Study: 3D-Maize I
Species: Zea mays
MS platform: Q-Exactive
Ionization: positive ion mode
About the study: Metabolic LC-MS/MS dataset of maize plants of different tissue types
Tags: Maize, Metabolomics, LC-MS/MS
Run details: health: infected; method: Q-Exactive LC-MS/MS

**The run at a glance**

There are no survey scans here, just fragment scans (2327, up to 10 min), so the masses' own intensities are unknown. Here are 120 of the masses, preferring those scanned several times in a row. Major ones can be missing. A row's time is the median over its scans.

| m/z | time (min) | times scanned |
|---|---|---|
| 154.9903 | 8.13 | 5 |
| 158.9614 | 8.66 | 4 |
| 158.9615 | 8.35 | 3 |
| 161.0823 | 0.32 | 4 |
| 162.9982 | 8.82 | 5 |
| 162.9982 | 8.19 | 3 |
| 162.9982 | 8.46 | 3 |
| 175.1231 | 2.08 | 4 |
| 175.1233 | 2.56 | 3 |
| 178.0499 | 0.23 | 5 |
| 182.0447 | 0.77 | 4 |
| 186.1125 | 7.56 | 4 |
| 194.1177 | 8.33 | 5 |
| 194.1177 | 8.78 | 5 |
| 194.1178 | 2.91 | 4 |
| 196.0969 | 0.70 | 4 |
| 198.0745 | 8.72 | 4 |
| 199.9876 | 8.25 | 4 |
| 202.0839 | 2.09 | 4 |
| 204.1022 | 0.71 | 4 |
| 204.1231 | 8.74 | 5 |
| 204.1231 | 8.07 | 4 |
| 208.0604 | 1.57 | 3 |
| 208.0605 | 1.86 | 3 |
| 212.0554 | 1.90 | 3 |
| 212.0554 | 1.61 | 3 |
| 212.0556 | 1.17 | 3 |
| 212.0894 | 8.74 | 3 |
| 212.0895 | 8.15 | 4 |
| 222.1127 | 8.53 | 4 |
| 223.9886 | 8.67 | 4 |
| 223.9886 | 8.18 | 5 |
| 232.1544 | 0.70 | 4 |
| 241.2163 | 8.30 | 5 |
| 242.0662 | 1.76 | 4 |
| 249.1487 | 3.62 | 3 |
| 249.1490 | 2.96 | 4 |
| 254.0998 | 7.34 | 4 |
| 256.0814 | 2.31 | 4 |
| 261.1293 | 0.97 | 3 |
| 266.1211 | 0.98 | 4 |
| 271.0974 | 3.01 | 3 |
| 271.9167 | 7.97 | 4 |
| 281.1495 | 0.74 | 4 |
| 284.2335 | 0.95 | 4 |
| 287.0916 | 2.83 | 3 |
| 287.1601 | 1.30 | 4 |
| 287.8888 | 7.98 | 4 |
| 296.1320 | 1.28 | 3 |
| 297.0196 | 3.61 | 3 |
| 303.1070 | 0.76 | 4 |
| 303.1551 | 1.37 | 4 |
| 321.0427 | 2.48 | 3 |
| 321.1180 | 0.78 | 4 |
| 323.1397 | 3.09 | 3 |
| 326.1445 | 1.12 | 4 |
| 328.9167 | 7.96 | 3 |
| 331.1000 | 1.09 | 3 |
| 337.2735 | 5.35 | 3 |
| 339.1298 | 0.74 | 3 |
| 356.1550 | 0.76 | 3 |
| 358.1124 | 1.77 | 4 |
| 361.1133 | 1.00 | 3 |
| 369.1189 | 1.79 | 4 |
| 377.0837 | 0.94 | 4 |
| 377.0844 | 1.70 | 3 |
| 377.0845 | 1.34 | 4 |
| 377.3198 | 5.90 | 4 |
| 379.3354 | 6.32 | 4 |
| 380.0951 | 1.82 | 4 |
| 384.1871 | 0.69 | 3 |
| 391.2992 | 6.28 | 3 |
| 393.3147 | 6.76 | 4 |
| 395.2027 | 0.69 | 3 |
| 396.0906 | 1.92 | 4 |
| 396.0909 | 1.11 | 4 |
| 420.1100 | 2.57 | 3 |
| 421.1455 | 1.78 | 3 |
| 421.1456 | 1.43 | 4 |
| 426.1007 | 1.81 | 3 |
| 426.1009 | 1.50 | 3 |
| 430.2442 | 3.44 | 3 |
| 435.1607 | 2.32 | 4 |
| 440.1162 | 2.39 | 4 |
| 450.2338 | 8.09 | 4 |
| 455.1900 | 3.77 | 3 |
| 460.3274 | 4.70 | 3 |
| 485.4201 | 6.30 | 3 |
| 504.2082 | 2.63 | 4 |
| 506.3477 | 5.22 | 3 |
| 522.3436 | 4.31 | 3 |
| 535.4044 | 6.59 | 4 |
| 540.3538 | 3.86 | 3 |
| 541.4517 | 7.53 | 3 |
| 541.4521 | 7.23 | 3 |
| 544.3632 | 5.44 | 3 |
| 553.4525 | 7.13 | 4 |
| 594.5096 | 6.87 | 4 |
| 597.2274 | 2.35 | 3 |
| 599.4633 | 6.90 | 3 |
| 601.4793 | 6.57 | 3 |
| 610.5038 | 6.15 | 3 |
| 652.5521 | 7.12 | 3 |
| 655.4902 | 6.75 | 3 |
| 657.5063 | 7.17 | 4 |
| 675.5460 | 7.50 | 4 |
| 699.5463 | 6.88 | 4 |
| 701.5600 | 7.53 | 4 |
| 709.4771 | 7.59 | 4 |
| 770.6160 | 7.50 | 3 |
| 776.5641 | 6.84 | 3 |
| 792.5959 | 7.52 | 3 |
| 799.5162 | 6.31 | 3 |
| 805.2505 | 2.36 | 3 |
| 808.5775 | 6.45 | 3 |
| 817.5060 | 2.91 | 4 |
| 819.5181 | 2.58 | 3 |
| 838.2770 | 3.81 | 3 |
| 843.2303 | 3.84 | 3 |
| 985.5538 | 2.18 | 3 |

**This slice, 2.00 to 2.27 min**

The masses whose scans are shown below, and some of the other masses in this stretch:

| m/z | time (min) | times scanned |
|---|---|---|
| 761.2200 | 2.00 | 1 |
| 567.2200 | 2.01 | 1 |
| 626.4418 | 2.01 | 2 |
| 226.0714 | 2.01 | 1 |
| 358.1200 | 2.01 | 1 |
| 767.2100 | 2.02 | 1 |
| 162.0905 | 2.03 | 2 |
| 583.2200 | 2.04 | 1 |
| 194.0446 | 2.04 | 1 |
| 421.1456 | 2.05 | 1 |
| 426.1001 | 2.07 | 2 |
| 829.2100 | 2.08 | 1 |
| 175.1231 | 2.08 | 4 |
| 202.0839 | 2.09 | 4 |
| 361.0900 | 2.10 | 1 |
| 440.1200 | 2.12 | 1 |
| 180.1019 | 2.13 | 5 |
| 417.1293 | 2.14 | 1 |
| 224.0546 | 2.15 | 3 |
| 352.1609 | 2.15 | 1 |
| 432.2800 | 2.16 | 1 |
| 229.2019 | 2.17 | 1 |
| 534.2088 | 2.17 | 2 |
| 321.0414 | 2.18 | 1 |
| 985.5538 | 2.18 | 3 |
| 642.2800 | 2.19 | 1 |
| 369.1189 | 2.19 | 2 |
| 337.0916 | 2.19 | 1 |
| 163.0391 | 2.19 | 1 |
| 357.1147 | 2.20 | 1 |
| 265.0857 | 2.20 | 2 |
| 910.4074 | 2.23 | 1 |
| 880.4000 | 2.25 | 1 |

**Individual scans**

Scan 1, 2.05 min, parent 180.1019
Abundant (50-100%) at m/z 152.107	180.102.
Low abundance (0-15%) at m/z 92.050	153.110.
[M+H]+ of C10H13NO2; best candidate, uncertain: fusaric acid, CCCCc1ccc(C(=O)O)nc1. Class: Pyridines and derivatives.
Assigned peaks:
180.102 precursor
152.107 C9H14NO+ (loss of CO)
Chance of each structure for C10H13NO2 [M+H]+:
fusaric acid, CCCCc1ccc(C(=O)O)nc1 (57%)
other (43%)

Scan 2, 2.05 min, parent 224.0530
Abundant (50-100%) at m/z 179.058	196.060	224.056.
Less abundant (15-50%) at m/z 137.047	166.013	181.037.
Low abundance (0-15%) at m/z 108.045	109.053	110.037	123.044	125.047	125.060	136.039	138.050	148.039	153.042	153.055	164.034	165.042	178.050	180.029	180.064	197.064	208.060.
By mass alone: 125.060 C7H9O2+, 123.044 C7H7O2+.

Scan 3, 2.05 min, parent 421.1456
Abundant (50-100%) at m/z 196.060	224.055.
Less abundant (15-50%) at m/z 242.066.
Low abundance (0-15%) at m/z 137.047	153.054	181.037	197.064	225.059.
Likely COc1ccc2c(c1OC)OC(OC1OC(CO)C(O)C(O)C1O)C(=O)N2O or a close isomer (C16H21NO11, [M+NH4]+). Class: Organooxygen compounds.
Assigned peaks:
242.066 C10H12NO6+
224.055 C10H10NO5+
196.060 C9H10NO4+
181.037 C8H7NO4+•
153.054 C8H9O3+

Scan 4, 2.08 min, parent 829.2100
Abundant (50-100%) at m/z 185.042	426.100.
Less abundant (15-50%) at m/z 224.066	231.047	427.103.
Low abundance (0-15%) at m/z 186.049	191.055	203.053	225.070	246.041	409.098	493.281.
Elutes with scan 3, and together they fit one molecule, C16H21NO11, as [M+NH4]+ there and [2M+Na]+ here. That would make the ion C32H42N2NaO22+.
Assigned peaks:
426.100 C16H21NNaO11+
203.053 C6H12NaO6+
191.055 C7H11O6+
185.042 C6H10NaO5+

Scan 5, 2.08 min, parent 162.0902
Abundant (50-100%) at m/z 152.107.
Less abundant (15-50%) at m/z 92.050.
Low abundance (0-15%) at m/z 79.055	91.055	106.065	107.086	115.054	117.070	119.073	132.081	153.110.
Best ion formula, uncertain: C10H12NO+. Some main peaks are unassigned, so the spectrum may be mixed.

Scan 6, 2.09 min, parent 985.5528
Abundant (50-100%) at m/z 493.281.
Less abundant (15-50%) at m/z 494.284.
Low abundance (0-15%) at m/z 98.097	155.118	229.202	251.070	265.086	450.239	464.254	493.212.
Best ion formula, uncertain: C56H73N8O8+.
Assigned peaks:
251.070 C16H11O3+
229.202 C11H25N4O+
155.118 C8H15N2O+
98.097 C6H12N+

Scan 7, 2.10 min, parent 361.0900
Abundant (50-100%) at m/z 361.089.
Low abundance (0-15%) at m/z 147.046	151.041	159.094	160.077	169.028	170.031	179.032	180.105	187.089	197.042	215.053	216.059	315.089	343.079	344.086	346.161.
Likely O=C(C=Cc1ccc(O)cc1)OC1CC(O)(C(=O)O)CC(O)C1O or a close isomer (C16H18O8, [M+Na]+). Class: Organooxygen compounds.
Assigned peaks:
361.089 precursor
343.079 C16H16NaO7+ (loss of H2O)
215.053 C7H12NaO6+
197.042 C7H10NaO5+
179.032 C7H8NaO4+
Chance of each structure for C16H18O8 [M+Na]+:
O=C(C=Cc1ccc(O)cc1)OC1CC(O)(C(=O)O)CC(O)C1O (50%)
4-P-Coumaroylquinic acid, O=C(C=Cc1ccc(O)cc1)OC1C(O)CC(O)(C(=O)O)CC1O (11%)
other (39%)

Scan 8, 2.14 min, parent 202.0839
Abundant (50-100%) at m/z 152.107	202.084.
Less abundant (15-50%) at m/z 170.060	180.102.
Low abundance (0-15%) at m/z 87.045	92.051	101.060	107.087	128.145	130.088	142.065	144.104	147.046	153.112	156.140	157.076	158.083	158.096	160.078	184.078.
Composition C10H13NNaO2+; not identified further. This ion alone may not settle the call. Some main peaks are unassigned, so the spectrum may be mixed.

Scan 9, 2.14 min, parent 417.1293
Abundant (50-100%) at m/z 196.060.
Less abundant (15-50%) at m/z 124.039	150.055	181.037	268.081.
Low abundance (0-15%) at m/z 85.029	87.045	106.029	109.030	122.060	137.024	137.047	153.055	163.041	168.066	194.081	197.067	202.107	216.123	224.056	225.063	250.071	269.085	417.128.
Candidate ion formulas, none certain: C20H21N2O8+, score 0.86. The first would be C20H20N2O8 as [M+H]+. If C20H21N2O8+: fragments: 268.081 C12H14NO6+, 250.071 C12H12NO5+, 224.056 C10H10NO5+, 196.060 C9H10NO4+, 194.081 C10H12NO3+, 153.055 C8H9O3+, 150.055 C8H8NO2+, 137.024 C7H5O3+, 124.039 C6H6NO2+, 122.060 C7H8NO+, 106.029 C6H4NO+.

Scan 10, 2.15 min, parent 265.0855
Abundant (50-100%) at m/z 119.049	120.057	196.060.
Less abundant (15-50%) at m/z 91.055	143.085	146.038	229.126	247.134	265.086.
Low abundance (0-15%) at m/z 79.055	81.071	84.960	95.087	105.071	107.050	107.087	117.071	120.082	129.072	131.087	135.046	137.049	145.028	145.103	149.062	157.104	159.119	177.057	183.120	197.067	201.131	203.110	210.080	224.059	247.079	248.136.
Candidate ion formulas, none certain: C9H17N2O5S+, score 0.13. By mass alone: 143.085 C11H11+, 107.050 C7H7O+, 91.055 C7H7+, 79.055 C6H7+.

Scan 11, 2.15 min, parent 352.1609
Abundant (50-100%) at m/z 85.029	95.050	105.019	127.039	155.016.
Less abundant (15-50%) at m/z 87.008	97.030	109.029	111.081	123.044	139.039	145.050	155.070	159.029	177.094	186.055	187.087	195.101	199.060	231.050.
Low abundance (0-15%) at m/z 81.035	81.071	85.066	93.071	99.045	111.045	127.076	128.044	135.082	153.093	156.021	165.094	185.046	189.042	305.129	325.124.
Composition C14H26NO9+; not identified further.
Assigned peaks:
195.101 C11H15O3+
189.042 C10H7NO3+•
186.055 C11H8NO2+
159.029 C6H7O5+
155.070 C8H11O3+
145.050 C6H9O4+
139.039 C7H7O3+
135.082 C9H11O+
127.076 C7H11O2+
127.039 C6H7O3+
123.044 C7H7O2+
111.081 C7H11O+
109.029 C6H5O2+
105.019 C3H5O4+
99.045 C5H7O2+
95.050 C6H7O+
87.008 C3H3O3+
85.029 C4H5O2+

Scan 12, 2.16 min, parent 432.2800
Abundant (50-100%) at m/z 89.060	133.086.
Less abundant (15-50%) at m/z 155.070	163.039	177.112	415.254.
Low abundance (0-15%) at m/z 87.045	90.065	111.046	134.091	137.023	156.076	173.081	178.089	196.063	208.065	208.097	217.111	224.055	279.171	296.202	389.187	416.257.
[M+NH4]+ of C18H38O10; best candidate, uncertain: Nonaethylene glycol, OCCOCCOCCOCCOCCOCCOCCOCCOCCO. Class: Organooxygen compounds.
Assigned peaks:
415.254 C18H39O10+ (loss of NH3)
208.097 C11H14NO3+
177.112 C8H17O4+
173.081 C8H13O4+
163.039 C9H7O3+
155.070 C8H11O3+
137.023 C7H5O3+
133.086 C6H13O3+
89.060 C4H9O2+
87.045 C4H7O2+
Chance of each structure for C18H38O10 [M+NH4]+:
Nonaethylene glycol, OCCOCCOCCOCCOCCOCCOCCOCCOCCO (57%)
other (43%)

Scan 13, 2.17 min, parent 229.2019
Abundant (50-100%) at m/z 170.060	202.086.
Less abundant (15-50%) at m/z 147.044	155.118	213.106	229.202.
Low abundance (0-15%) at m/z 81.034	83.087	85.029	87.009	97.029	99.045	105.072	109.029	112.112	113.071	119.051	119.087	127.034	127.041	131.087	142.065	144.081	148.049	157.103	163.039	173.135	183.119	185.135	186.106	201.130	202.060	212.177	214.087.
Composition C11H25N4O+; not identified further. This scan alone may not settle the call. Some main peaks are unassigned, so the spectrum may be mixed.

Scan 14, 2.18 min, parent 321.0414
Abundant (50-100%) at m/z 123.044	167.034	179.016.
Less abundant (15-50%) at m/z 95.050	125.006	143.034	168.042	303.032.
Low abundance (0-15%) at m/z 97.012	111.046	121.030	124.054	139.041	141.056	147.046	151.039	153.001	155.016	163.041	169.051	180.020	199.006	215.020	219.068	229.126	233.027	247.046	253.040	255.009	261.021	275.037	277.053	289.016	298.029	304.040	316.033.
Likely formula C15H12O6S ([M+H]+, ion C15H13O6S+).
Assigned peaks:
303.032 C15H11O5S+ (loss of H2O)
277.053 C14H13O4S+ (loss of CO2)
275.037 C14H11O4S+ (loss of CH2O2)
261.021 C13H9O4S+ (loss of C2H4O2)
233.027 C12H9O3S+ (loss of C3H4O3)
199.006 C8H7O4S+
179.016 C9H7O2S+
169.051 C8H9O4+
168.042 C8H8O4+•
167.034 C8H7O4+
155.016 C7H7O2S+
153.001 C7H5O2S+
151.039 C8H7O3+
143.034 C6H7O4+
125.006 C6H5OS+
123.044 C7H7O2+
95.050 C6H7O+

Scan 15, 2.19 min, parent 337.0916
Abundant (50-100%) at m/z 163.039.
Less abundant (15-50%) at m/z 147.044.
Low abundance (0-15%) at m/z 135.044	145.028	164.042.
Composition C16H17O8+; not identified further. Class: Cinnamic acids and derivatives.
Assigned peaks:
163.039 C9H7O3+
147.044 C9H7O2+
145.028 C9H5O2+
135.044 C8H7O2+

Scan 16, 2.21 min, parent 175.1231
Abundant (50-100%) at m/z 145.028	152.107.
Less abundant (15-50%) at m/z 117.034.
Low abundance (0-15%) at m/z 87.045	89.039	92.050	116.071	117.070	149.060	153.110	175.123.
Best ion formula, uncertain: C11H15N2+. This scan alone may not settle the call. Some main peaks are unassigned, so the spectrum may be mixed.

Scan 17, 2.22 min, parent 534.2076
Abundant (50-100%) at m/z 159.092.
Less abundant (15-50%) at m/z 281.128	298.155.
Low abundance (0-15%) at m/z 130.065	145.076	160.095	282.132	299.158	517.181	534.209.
Candidate ion formulas, none certain: C25H32N3O10+, score 0.66. The first would be C25H31N3O10 as [M+H]+. If C25H32N3O10+: peaks explained: 298.155 C17H20N3O2+, 281.128 C17H17N2O2+, 159.092 C10H11N2+, 145.076 C9H9N2+, 130.065 C9H8N+.

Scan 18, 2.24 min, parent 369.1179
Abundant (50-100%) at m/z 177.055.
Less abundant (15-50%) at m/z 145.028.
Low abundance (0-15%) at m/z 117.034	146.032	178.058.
[M+H]+ of C17H20O9; best candidate, uncertain: 3-O-Feruloylquinic acid, COc1cc(C=CC(=O)OC2CC(O)(C(=O)O)CC(O)C2O)ccc1O. Class: Organooxygen compounds.
Assigned peaks:
177.055 C10H9O3+
145.028 C9H5O2+
Chance of each structure for C17H20O9 [M+H]+:
3-O-Feruloylquinic acid, COc1cc(C=CC(=O)OC2CC(O)(C(=O)O)CC(O)C2O)ccc1O (68%)
COc1ccc(C=CC(=O)OC2CC(O)(C(=O)O)CC(O)C2O)cc1O (8%)
4-Feruloylquinic acid, COc1cc(C=CC(=O)OC2C(O)CC(O)(C(=O)O)CC2O)ccc1O (4%)
other (20%)

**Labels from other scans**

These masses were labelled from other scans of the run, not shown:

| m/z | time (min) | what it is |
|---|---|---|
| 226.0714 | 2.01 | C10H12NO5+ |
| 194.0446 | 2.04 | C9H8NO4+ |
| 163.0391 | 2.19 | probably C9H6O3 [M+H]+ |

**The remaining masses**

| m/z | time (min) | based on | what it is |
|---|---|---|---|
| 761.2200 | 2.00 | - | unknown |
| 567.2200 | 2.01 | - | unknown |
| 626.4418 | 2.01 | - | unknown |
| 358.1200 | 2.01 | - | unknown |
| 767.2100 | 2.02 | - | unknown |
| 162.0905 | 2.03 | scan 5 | tentatively C10H12NO+ (the spectrum may be mixed) |
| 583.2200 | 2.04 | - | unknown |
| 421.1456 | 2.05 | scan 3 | likely COc1ccc2c(c1OC)OC(OC1OC(CO)C(O)C(O)C1O)C(=O)N2O or an isomer, C16H21NO11 [M+NH4]+ |
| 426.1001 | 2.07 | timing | probably [M+Na]+ of the molecule that gives 421.1456 (C16H21NO11) |
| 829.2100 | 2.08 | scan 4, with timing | probably [2M+Na]+ of the molecule that gives 421.1456 (C16H21NO11) |
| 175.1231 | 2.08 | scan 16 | tentatively C11H15N2+ (the spectrum may be mixed) |
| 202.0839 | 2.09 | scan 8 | probably C10H13NNaO2+ (the spectrum may be mixed) |
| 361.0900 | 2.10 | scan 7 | likely O=C(C=Cc1ccc(O)cc1)OC1CC(O)(C(=O)O)CC(O)C1O or an isomer, C16H18O8 [M+Na]+ |
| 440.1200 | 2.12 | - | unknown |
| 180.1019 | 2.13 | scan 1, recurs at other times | tentatively fusaric acid, C10H13NO2 [M+H]+ (perhaps background, or a peak's tail) |
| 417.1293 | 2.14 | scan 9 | unknown |
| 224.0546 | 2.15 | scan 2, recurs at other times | unknown (perhaps background, or a peak's tail) |
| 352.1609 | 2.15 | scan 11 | C14H26NO9+ |
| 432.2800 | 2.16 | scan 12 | tentatively Nonaethylene glycol, C18H38O10 [M+NH4]+, usually a lab contaminant |
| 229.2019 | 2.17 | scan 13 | probably C11H25N4O+ (the spectrum may be mixed) |
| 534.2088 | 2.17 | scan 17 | unknown |
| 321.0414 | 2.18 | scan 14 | probably C15H12O6S [M+H]+ |
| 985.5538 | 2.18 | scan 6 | tentatively C56H73N8O8+ |
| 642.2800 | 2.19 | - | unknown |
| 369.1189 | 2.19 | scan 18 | tentatively 3-O-Feruloylquinic acid, C17H20O9 [M+H]+ |
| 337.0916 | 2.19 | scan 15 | C16H17O8+ |
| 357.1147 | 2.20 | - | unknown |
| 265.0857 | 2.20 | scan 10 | unknown |
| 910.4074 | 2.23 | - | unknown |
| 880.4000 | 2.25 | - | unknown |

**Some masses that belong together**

- At 2.05 min, 3 masses probably come from one molecule, likely COc1ccc2c(c1OC)OC(OC1OC(CO)C(O)C(O)C1O)C(=O)N2O or an isomer (C16H21NO11): 421.1456 [M+NH4]+, 426.1001 [M+Na]+ and 829.2100 [2M+Na]+.